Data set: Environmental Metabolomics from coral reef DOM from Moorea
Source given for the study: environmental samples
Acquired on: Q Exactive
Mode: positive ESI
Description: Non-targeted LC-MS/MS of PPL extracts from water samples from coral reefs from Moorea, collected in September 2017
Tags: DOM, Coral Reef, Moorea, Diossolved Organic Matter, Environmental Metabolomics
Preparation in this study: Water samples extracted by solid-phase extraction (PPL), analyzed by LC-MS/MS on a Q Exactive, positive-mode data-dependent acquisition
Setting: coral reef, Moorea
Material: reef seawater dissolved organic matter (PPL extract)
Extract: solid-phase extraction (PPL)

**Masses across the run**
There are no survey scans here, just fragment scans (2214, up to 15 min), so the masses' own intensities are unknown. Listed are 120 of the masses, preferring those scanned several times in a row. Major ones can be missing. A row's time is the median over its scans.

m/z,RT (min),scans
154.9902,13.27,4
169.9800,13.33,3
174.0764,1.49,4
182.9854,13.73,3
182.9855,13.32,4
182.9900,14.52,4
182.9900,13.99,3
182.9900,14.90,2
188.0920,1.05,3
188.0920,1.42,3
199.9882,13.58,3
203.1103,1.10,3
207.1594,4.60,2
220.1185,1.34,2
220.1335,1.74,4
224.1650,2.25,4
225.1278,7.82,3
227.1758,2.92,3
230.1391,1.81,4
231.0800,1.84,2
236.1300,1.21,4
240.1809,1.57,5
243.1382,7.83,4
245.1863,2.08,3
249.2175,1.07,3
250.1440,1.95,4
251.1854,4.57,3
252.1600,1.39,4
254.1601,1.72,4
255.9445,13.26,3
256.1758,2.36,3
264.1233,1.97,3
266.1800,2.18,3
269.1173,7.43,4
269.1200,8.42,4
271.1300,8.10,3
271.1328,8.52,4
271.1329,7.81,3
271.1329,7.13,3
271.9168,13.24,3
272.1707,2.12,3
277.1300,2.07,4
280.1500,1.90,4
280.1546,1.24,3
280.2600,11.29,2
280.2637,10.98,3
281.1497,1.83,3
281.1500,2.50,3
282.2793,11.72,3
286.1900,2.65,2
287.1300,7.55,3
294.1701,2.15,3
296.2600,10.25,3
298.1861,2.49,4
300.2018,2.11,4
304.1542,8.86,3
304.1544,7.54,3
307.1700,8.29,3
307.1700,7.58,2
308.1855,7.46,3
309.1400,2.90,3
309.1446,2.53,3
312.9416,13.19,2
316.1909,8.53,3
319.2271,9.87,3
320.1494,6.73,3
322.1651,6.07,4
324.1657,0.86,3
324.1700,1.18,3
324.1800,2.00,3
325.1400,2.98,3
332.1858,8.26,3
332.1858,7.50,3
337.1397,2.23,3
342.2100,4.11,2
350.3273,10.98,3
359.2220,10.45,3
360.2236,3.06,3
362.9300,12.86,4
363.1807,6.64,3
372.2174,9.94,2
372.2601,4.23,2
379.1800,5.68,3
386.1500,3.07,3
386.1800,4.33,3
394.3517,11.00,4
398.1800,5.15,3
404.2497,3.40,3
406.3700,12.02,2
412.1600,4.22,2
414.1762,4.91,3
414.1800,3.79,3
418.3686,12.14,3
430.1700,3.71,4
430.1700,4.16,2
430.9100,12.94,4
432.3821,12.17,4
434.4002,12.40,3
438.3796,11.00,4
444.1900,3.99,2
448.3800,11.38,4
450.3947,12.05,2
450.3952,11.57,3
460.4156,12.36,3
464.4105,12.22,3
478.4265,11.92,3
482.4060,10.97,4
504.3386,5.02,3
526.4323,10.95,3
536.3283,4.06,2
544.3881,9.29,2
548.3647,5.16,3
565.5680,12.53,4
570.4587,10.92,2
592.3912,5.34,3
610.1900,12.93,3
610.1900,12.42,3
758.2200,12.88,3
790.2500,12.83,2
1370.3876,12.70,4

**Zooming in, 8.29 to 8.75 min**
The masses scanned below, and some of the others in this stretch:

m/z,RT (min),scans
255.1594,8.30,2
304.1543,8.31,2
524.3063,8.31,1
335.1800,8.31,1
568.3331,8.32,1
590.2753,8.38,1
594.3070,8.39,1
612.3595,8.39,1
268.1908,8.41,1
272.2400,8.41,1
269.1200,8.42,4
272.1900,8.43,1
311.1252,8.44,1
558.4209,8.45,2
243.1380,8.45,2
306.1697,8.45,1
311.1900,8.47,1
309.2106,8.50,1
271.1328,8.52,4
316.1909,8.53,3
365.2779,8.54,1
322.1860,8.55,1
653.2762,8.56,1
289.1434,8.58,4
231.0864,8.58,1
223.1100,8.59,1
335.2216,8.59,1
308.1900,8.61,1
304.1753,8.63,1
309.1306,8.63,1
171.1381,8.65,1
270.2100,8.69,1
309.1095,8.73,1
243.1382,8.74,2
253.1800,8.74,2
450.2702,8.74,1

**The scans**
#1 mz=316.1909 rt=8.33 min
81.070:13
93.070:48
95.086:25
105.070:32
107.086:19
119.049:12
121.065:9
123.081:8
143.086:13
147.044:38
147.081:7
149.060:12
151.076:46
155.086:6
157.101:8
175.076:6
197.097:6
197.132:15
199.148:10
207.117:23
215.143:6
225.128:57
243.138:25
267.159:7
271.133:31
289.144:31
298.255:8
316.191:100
Ion formula C19H26NO3+; adduct and structure open. Confidence 0.99.
Peak formulas, by exact mass:
81.070 C6H9+
93.070 C7H9+
95.086 C7H11+
105.070 C8H9+
107.086 C8H11+
119.049 C8H7O+
121.065 C8H9O+
123.081 C8H11O+
143.086 C11H11+
147.044 C9H7O2+
147.081 C10H11O+
149.060 C9H9O2+
151.076 C9H11O2+
155.086 C12H11+
157.101 C12H13+
175.076 C11H11O2+
197.097 C14H13O+
197.132 C15H17+
199.148 C15H19+
207.117 C16H15+
215.143 C15H19O+
225.128 C16H17O+ loss of C3H9NO2
243.138 C16H19O2+ loss of C3H7NO
271.133 C17H19O3+ loss of C2H7N
316.191 C19H26NO3+ (precursor)

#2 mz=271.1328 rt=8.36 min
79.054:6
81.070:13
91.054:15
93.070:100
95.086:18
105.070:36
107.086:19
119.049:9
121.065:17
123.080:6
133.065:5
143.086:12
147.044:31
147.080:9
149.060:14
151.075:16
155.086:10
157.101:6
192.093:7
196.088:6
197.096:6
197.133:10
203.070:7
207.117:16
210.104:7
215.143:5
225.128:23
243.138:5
Ion formula C17H19O3+; adduct and structure open. Confidence 1.00.
Peak formulas, by exact mass:
79.054 C6H7+
81.070 C6H9+
91.054 C7H7+
93.070 C7H9+
95.086 C7H11+
105.070 C8H9+
107.086 C8H11+
119.049 C8H7O+
121.065 C8H9O+
123.080 C8H11O+
133.065 C9H9O+
143.086 C11H11+
147.044 C9H7O2+
147.080 C10H11O+
149.060 C9H9O2+
151.075 C9H11O2+
155.086 C12H11+
157.101 C12H13+
197.096 C14H13O+ loss of C3H6O2
197.133 C15H17+ loss of C2H2O3
203.070 C12H11O3+ loss of C5H8
207.117 C16H15+ loss of CH2O2 + H2O
215.143 C15H19O+ loss of C2O2
225.128 C16H17O+ loss of CH2O2
243.138 C16H19O2+ loss of CO

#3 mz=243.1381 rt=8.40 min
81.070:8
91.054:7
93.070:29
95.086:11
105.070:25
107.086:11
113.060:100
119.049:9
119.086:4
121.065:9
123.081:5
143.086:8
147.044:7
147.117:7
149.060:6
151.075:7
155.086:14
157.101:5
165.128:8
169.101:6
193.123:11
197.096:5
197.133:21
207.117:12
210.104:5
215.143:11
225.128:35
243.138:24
Ion formula C16H19O2+; adduct and structure open. Confidence 1.00.
Peak formulas, by exact mass:
81.070 C6H9+
91.054 C7H7+
93.070 C7H9+
95.086 C7H11+
105.070 C8H9+
107.086 C8H11+
113.060 C6H9O2+
119.049 C8H7O+
119.086 C9H11+
121.065 C8H9O+
123.081 C8H11O+
143.086 C11H11+
147.044 C9H7O2+ loss of C7H12
147.117 C11H15+ loss of C5H4O2
149.060 C9H9O2+ loss of C7H10
151.075 C9H11O2+ loss of C7H8
155.086 C12H11+ loss of C4H8O2
157.101 C12H13+ loss of C4H6O2
169.101 C13H13+ loss of C3H6O2
193.123 C12H17O2+ loss of C4H2
197.096 C14H13O+ loss of C2H6O
197.133 C15H17+ loss of CH2O2
207.117 C16H15+ loss of 2 H2O
215.143 C15H19O+ loss of CO
225.128 C16H17O+ loss of H2O
243.138 C16H19O2+ (precursor)

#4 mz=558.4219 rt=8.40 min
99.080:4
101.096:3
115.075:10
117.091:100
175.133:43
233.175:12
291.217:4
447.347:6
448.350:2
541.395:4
[M+NH4]+ of C27H56O10; best candidate, uncertain: PPG (9), CC(O)COC(C)COC(C)COC(C)COC(C)COC(C)COC(C)COC(C)COC(C)CO. Confidence 0.67. Class: Organooxygen compounds.
Structure candidates for C27H56O10 [M+NH4]+, most likely first:
PPG (9), CC(O)COC(C)COC(C)COC(C)COC(C)COC(C)COC(C)COC(C)COC(C)CO, p=0.67
something else, p=0.33
Peak formulas, by exact mass:
115.075 C6H11O2+
117.091 C6H13O2+
175.133 C9H19O3+
233.175 C12H25O4+

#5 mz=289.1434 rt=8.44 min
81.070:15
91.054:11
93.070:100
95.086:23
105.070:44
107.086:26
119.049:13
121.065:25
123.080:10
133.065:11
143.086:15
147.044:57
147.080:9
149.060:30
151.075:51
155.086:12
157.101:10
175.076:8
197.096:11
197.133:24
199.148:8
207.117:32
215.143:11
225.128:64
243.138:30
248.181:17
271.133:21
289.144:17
Ion formula C17H21O4+; adduct and structure open. Confidence 1.00.
Peak formulas, by exact mass:
81.070 C6H9+
91.054 C7H7+
93.070 C7H9+
95.086 C7H11+
105.070 C8H9+
107.086 C8H11+
119.049 C8H7O+
121.065 C8H9O+
123.080 C8H11O+
133.065 C9H9O+
143.086 C11H11+
147.044 C9H7O2+
147.080 C10H11O+
149.060 C9H9O2+
151.075 C9H11O2+
155.086 C12H11+
157.101 C12H13+
175.076 C11H11O2+
197.096 C14H13O+ loss of C3H8O3
197.133 C15H17+ loss of C2H4O4
199.148 C15H19+ loss of C2H2O4
207.117 C16H15+
215.143 C15H19O+ loss of C2H2O3
225.128 C16H17O+ loss of CH2O2 + H2O
243.138 C16H19O2+ loss of CH2O2
271.133 C17H19O3+ loss of H2O
289.144 C17H21O4+ (precursor)

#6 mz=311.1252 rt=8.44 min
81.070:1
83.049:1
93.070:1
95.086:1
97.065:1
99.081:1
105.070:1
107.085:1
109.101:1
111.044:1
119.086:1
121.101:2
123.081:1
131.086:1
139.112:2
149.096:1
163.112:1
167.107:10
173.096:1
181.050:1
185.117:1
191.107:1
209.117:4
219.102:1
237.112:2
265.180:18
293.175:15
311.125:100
Best ion formula, uncertain: C17H20NaO4+. Another ion of the same compound would help confirm this.

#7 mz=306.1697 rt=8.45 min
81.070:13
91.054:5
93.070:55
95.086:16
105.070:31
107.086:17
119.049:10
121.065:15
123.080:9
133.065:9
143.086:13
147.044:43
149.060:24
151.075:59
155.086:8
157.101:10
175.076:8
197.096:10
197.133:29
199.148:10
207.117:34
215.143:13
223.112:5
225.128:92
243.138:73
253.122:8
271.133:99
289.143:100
C17H24NO4+; most likely C17H20O4 as [M+NH4]+. No structure assigned. Confidence 0.98.
Peak formulas, by exact mass:
81.070 C6H9+
91.054 C7H7+
93.070 C7H9+
95.086 C7H11+
105.070 C8H9+
107.086 C8H11+
119.049 C8H7O+
121.065 C8H9O+
123.080 C8H11O+
133.065 C9H9O+
143.086 C11H11+
147.044 C9H7O2+
149.060 C9H9O2+
151.075 C9H11O2+
155.086 C12H11+
157.101 C12H13+
175.076 C11H11O2+
197.096 C14H13O+
197.133 C15H17+
199.148 C15H19+
207.117 C16H15+
215.143 C15H19O+ loss of C2H5NO3
223.112 C16H15O+
225.128 C16H17O+
243.138 C16H19O2+ loss of CH5NO2
253.122 C17H17O2+ loss of 2 H2O + NH3
271.133 C17H19O3+ loss of H2O + NH3
289.143 C17H21O4+ loss of NH3

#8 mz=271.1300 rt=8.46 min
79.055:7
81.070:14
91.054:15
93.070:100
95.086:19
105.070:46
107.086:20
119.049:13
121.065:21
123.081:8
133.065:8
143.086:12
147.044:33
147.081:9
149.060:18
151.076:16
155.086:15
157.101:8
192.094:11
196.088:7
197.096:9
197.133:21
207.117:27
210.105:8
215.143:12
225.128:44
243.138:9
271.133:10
By mass alone: 157.101 C12H13+, 151.076 C9H11O2+, 143.086 C11H11+, 123.081 C8H11O+, 121.065 C8H9O+, 107.086 C8H11+, 105.070 C8H9+, 95.086 C7H11+, 93.070 C7H9+, 91.054 C7H7+, 81.070 C6H9+, 79.055 C6H7+.

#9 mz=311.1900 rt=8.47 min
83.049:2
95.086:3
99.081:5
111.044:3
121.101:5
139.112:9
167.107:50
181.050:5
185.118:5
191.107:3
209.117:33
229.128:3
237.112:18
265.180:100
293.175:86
By mass alone: 139.112 C9H15O+, 121.101 C9H13+.

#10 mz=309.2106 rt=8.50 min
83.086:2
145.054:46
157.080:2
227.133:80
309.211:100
Best ion formula, uncertain: C16H29N4S+. Confidence 0.68.
Structure candidates for C16H28N4S [M+H]+, most likely first:
CN(C)c1nsc(N(C2CCCCC2)C2CCCCC2)n1 (in silico), p=0.14
something else, p=0.86
Peak formulas, by exact mass:
145.054 C4H9N4S+
227.133 C10H19N4S+ loss of C6H10
309.211 C16H29N4S+ (precursor)

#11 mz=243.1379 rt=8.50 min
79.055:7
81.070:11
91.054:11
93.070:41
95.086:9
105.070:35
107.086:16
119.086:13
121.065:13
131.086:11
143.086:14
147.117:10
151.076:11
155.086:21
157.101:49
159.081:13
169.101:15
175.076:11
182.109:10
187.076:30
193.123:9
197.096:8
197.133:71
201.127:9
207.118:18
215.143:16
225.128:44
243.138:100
Ion formula C16H19O2+; adduct and structure open. Confidence 1.00.
Peak formulas, by exact mass:
79.055 C6H7+
81.070 C6H9+
91.054 C7H7+
93.070 C7H9+
95.086 C7H11+
105.070 C8H9+
107.086 C8H11+
119.086 C9H11+
121.065 C8H9O+
131.086 C10H11+
143.086 C11H11+
147.117 C11H15+ loss of C5H4O2
151.076 C9H11O2+ loss of C7H8
155.086 C12H11+ loss of C4H8O2
157.101 C12H13+ loss of C4H6O2
159.081 C11H11O+ loss of C5H8O
169.101 C13H13+ loss of C3H6O2
175.076 C11H11O2+ loss of C5H8
182.109 C14H14+•
187.076 C12H11O2+ loss of C4H8
193.123 C12H17O2+ loss of C4H2
197.096 C14H13O+ loss of C2H6O
197.133 C15H17+ loss of CH2O2
201.127 C14H17O+ loss of C2H2O
207.118 C16H15+ loss of 2 H2O
215.143 C15H19O+ loss of CO
225.128 C16H17O+ loss of H2O
243.138 C16H19O2+ (precursor)

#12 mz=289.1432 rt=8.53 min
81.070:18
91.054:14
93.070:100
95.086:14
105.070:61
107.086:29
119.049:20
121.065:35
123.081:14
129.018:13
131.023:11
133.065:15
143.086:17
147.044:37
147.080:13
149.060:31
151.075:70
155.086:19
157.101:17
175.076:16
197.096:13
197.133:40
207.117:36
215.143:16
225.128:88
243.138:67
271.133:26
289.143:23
Ion formula C17H21O4+; adduct and structure open. Confidence 1.00.
Peak formulas, by exact mass:
81.070 C6H9+
91.054 C7H7+
93.070 C7H9+
95.086 C7H11+
105.070 C8H9+
107.086 C8H11+
119.049 C8H7O+
121.065 C8H9O+
123.081 C8H11O+
129.018 C5H5O4+
133.065 C9H9O+
143.086 C11H11+
147.044 C9H7O2+
147.080 C10H11O+
149.060 C9H9O2+
151.075 C9H11O2+
155.086 C12H11+
157.101 C12H13+
175.076 C11H11O2+
197.096 C14H13O+ loss of C3H8O3
197.133 C15H17+ loss of C2H4O4
207.117 C16H15+
215.143 C15H19O+ loss of C2H2O3
225.128 C16H17O+ loss of CH2O2 + H2O
243.138 C16H19O2+ loss of CH2O2
271.133 C17H19O3+ loss of H2O
289.143 C17H21O4+ (precursor)

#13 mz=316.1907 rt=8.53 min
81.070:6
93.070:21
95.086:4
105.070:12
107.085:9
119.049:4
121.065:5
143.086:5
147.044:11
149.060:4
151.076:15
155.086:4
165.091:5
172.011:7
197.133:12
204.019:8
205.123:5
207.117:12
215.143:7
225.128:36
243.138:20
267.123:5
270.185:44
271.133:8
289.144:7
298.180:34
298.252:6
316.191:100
Ion formula C19H26NO3+; adduct and structure open. Confidence 0.99.
Peak formulas, by exact mass:
81.070 C6H9+
93.070 C7H9+
95.086 C7H11+
105.070 C8H9+
107.085 C8H11+
119.049 C8H7O+
121.065 C8H9O+
143.086 C11H11+
147.044 C9H7O2+
149.060 C9H9O2+
151.076 C9H11O2+
155.086 C12H11+
165.091 C10H13O2+
197.133 C15H17+
205.123 C13H17O2+
207.117 C16H15+
215.143 C15H19O+
225.128 C16H17O+ loss of C3H9NO2
243.138 C16H19O2+ loss of C3H7NO
270.185 C18H24NO+ loss of CH2O2
271.133 C17H19O3+ loss of C2H7N
298.180 C19H24NO2+ loss of H2O
316.191 C19H26NO3+ (precursor)

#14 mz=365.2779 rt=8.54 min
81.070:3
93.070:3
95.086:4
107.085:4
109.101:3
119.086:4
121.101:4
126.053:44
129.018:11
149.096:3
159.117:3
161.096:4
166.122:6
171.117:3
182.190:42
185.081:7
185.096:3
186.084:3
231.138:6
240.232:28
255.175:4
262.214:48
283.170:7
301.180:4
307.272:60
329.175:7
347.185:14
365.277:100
Tentatively Lauramidopropyl betaine, CCCCCCCCCCCC(=O)NCCC[N+](C)(C)CC(=O)[O-] or a related isomer (C19H38N2O3, [M+Na]+). This scan alone may not settle the call. Confidence 0.58.
Peak formulas, by exact mass:
81.070 C6H9+
93.070 C7H9+
95.086 C7H11+
107.085 C8H11+
109.101 C8H13+
119.086 C9H11+
121.101 C9H13+
126.053 C4H9NNaO2+
149.096 C10H13O+
159.117 C12H15+
161.096 C11H13O+
166.122 C10H16NO+
171.117 C13H15+
182.190 C12H24N+
240.232 C15H30NO+
262.214 C15H29NNaO+
307.272 C17H36N2NaO+ loss of C2H2O2
365.277 C19H38N2NaO3+ (precursor)

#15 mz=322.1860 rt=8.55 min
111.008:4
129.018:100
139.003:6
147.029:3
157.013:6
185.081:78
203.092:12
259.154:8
Tentatively 1,3-Dibutyl citrate, CCCCOC(=O)CC(O)(CC(=O)OCCCC)C(=O)O or a related isomer (C14H24O7, [M+NH4]+). Confidence 0.51. Class: Carboxylic acids and derivatives.
Structure candidates for C14H24O7 [M+NH4]+, most likely first:
1,3-Dibutyl citrate, CCCCOC(=O)CC(O)(CC(=O)OCCCC)C(=O)O, p=0.28
5-butoxy-3-butoxycarbonyl-3-hydroxy-5-oxopentanoic acid, CCCCOC(=O)CC(O)(CC(=O)O)C(=O)OCCCC, p=0.09
something else, p=0.63
Peak formulas, by exact mass:
111.008 C5H3O3+
129.018 C5H5O4+
157.013 C6H5O5+
203.092 C9H15O5+
259.154 C13H23O5+ loss of CH5NO2

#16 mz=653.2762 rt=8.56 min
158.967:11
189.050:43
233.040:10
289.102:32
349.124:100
Formula candidates: C29H50O12PS+, score 0.67. Top candidate: [M+H]+ of C29H49O12PS.

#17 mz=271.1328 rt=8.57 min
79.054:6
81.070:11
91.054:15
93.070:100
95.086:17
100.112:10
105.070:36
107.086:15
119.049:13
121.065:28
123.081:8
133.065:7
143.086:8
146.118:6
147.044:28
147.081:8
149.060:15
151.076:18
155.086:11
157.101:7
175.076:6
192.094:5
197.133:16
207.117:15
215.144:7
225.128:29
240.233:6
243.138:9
Ion formula C17H19O3+; adduct and structure open. Confidence 1.00.
Peak formulas, by exact mass:
79.054 C6H7+
81.070 C6H9+
91.054 C7H7+
93.070 C7H9+
95.086 C7H11+
105.070 C8H9+
107.086 C8H11+
119.049 C8H7O+
121.065 C8H9O+
123.081 C8H11O+
133.065 C9H9O+
143.086 C11H11+
147.044 C9H7O2+
147.081 C10H11O+
149.060 C9H9O2+
151.076 C9H11O2+
155.086 C12H11+
157.101 C12H13+
175.076 C11H11O2+ loss of C6H8O
197.133 C15H17+ loss of C2H2O3
207.117 C16H15+ loss of CH2O2 + H2O
215.144 C15H19O+ loss of C2O2
225.128 C16H17O+ loss of CH2O2
243.138 C16H19O2+ loss of CO

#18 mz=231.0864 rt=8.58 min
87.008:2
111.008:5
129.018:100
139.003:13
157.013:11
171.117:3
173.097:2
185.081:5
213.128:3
Ion formula C10H15O6+; adduct and structure open. Confidence 1.00. Class: Carboxylic acids and derivatives.
Peak formulas, by exact mass:
111.008 C5H3O3+
129.018 C5H5O4+
157.013 C6H5O5+ loss of C4H10O
185.081 C9H13O4+ loss of CH2O2

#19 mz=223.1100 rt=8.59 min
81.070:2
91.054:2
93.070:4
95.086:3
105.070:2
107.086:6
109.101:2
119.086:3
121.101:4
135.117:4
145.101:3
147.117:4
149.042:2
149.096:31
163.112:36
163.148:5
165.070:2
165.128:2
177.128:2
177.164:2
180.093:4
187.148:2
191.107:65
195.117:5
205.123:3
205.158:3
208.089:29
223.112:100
Best ion formula, uncertain: C16H15O+.

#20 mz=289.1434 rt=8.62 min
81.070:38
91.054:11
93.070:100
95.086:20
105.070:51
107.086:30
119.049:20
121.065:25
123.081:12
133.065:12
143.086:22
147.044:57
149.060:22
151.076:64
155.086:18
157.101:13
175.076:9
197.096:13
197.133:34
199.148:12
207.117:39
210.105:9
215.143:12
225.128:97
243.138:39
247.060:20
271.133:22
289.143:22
C17H21O4+; most likely C17H20O4 as [M+H]+. No structure assigned. Confidence 0.79.
Peak formulas, by exact mass:
81.070 C6H9+
91.054 C7H7+
93.070 C7H9+
95.086 C7H11+
105.070 C8H9+
107.086 C8H11+
119.049 C8H7O+
121.065 C8H9O+
123.081 C8H11O+
133.065 C9H9O+
143.086 C11H11+
147.044 C9H7O2+
149.060 C9H9O2+
151.076 C9H11O2+
155.086 C12H11+
157.101 C12H13+
175.076 C11H11O2+
197.096 C14H13O+ loss of C3H8O3
197.133 C15H17+ loss of C2H4O4
199.148 C15H19+ loss of C2H2O4
207.117 C16H15+
215.143 C15H19O+ loss of C2H2O3
225.128 C16H17O+ loss of CH2O2 + H2O
243.138 C16H19O2+ loss of CH2O2
271.133 C17H19O3+ loss of H2O
289.143 C17H21O4+ (precursor)

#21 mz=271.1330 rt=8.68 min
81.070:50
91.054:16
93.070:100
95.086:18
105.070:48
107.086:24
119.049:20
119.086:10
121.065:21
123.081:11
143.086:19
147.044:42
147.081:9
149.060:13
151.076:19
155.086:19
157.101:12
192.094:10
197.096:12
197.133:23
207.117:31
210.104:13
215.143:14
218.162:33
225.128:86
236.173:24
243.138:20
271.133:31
Ion formula C17H19O3+; adduct and structure open. Confidence 1.00.
Peak formulas, by exact mass:
81.070 C6H9+
91.054 C7H7+
93.070 C7H9+
95.086 C7H11+
105.070 C8H9+
107.086 C8H11+
119.049 C8H7O+
119.086 C9H11+
121.065 C8H9O+
123.081 C8H11O+
143.086 C11H11+
147.044 C9H7O2+
147.081 C10H11O+
149.060 C9H9O2+
151.076 C9H11O2+
155.086 C12H11+
157.101 C12H13+
192.094 C15H12+•
197.096 C14H13O+ loss of C3H6O2
197.133 C15H17+ loss of C2H2O3
207.117 C16H15+ loss of CH2O2 + H2O
210.104 C15H14O+•
215.143 C15H19O+ loss of C2O2
225.128 C16H17O+ loss of CH2O2
243.138 C16H19O2+ loss of CO
271.133 C17H19O3+ (precursor)

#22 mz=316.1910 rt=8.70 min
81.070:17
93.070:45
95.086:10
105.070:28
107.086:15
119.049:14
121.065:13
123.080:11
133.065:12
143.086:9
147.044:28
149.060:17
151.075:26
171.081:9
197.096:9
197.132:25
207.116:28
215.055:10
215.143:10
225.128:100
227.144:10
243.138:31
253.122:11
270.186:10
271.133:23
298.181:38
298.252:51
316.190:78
C19H26NO3+; most likely C19H25NO3 as [M+H]+. No structure assigned. Confidence 0.75.
Peak formulas, by exact mass:
81.070 C6H9+
93.070 C7H9+
95.086 C7H11+
105.070 C8H9+
107.086 C8H11+
119.049 C8H7O+
121.065 C8H9O+
123.080 C8H11O+
133.065 C9H9O+
143.086 C11H11+
147.044 C9H7O2+
149.060 C9H9O2+
151.075 C9H11O2+
171.081 C12H11O+
197.096 C14H13O+
197.132 C15H17+
207.116 C16H15+
215.143 C15H19O+
225.128 C16H17O+ loss of C3H9NO2
227.144 C16H19O+ loss of C3H7NO2
243.138 C16H19O2+ loss of C3H7NO
253.122 C17H17O2+
270.186 C18H24NO+ loss of CH2O2
271.133 C17H19O3+ loss of C2H7N
298.181 C19H24NO2+ loss of H2O
316.190 C19H26NO3+ (precursor)

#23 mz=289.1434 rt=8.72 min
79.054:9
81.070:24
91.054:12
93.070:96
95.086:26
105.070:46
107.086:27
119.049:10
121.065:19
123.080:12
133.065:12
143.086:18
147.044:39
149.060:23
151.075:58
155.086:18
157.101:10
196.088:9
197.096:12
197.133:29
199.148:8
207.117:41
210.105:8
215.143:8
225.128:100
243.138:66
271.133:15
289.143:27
Ion formula C17H21O4+; adduct and structure open. Confidence 1.00.
Peak formulas, by exact mass:
79.054 C6H7+
81.070 C6H9+
91.054 C7H7+
93.070 C7H9+
95.086 C7H11+
105.070 C8H9+
107.086 C8H11+
119.049 C8H7O+
121.065 C8H9O+
123.080 C8H11O+
133.065 C9H9O+
143.086 C11H11+
147.044 C9H7O2+
149.060 C9H9O2+
151.075 C9H11O2+
155.086 C12H11+
157.101 C12H13+
197.096 C14H13O+ loss of C3H8O3
197.133 C15H17+ loss of C2H4O4
199.148 C15H19+ loss of C2H2O4
207.117 C16H15+
215.143 C15H19O+ loss of C2H2O3
225.128 C16H17O+ loss of CH2O2 + H2O
243.138 C16H19O2+ loss of CH2O2
271.133 C17H19O3+ loss of H2O
289.143 C17H21O4+ (precursor)

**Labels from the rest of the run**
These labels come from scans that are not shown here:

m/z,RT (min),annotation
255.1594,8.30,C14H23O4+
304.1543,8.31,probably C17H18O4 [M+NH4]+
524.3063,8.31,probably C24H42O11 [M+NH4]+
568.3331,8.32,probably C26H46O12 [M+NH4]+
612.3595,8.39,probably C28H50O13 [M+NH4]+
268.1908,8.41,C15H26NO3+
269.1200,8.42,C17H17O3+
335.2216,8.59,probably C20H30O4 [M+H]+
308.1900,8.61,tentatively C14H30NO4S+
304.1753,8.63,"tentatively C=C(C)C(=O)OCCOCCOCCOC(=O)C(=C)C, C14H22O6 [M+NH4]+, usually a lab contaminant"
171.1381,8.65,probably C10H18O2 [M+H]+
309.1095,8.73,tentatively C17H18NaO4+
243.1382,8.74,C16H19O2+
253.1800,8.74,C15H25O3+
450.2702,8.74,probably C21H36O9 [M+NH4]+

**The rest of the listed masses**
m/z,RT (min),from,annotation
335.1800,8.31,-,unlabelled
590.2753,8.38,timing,probably [2M+NH4]+ of the molecule that gives 304.1543 (C17H18O4)
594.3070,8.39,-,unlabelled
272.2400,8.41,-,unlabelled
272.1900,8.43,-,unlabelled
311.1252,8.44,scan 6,tentatively C17H20NaO4+
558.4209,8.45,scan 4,"tentatively PPG (9), C27H56O10 [M+NH4]+, usually a lab contaminant"
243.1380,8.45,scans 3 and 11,C16H19O2+
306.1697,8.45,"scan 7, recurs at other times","probably C17H20O4 [M+NH4]+ (perhaps background, or a peak's tail)"
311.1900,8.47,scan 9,unlabelled
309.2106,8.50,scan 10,tentatively C16H29N4S+
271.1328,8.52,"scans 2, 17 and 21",C17H19O3+
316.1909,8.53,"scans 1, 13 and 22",probably C19H25NO3 [M+H]+
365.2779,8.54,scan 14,"tentatively Lauramidopropyl betaine or an isomer, C19H38N2O3 [M+Na]+, usually a lab contaminant"
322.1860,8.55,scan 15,"tentatively 1,3-Dibutyl citrate or an isomer, C14H24O7 [M+NH4]+, usually a lab contaminant"
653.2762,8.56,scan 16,unlabelled
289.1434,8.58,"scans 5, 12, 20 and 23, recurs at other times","probably C17H20O4 [M+H]+ (perhaps background, or a peak's tail)"
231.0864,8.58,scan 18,C10H15O6+
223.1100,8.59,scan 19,tentatively C16H15O+
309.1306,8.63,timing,"probably [M+Na]+ of the molecule that gives 304.1753 (tentatively C=C(C)C(=O)OCCOCCOCCOC(=O)C(=C)C), usually a lab contaminant"
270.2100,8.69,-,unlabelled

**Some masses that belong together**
- At 8.31 min, 2 masses probably come from one molecule, C17H18O4: 304.1543 [M+NH4]+ and 590.2753 [2M+NH4]+.
- At 8.63 min, 2 masses probably come from one molecule, tentatively C=C(C)C(=O)OCCOCCOCCOC(=O)C(=C)C (C14H22O6), usually a lab contaminant: 304.1753 [M+NH4]+ and 309.1306 [M+Na]+.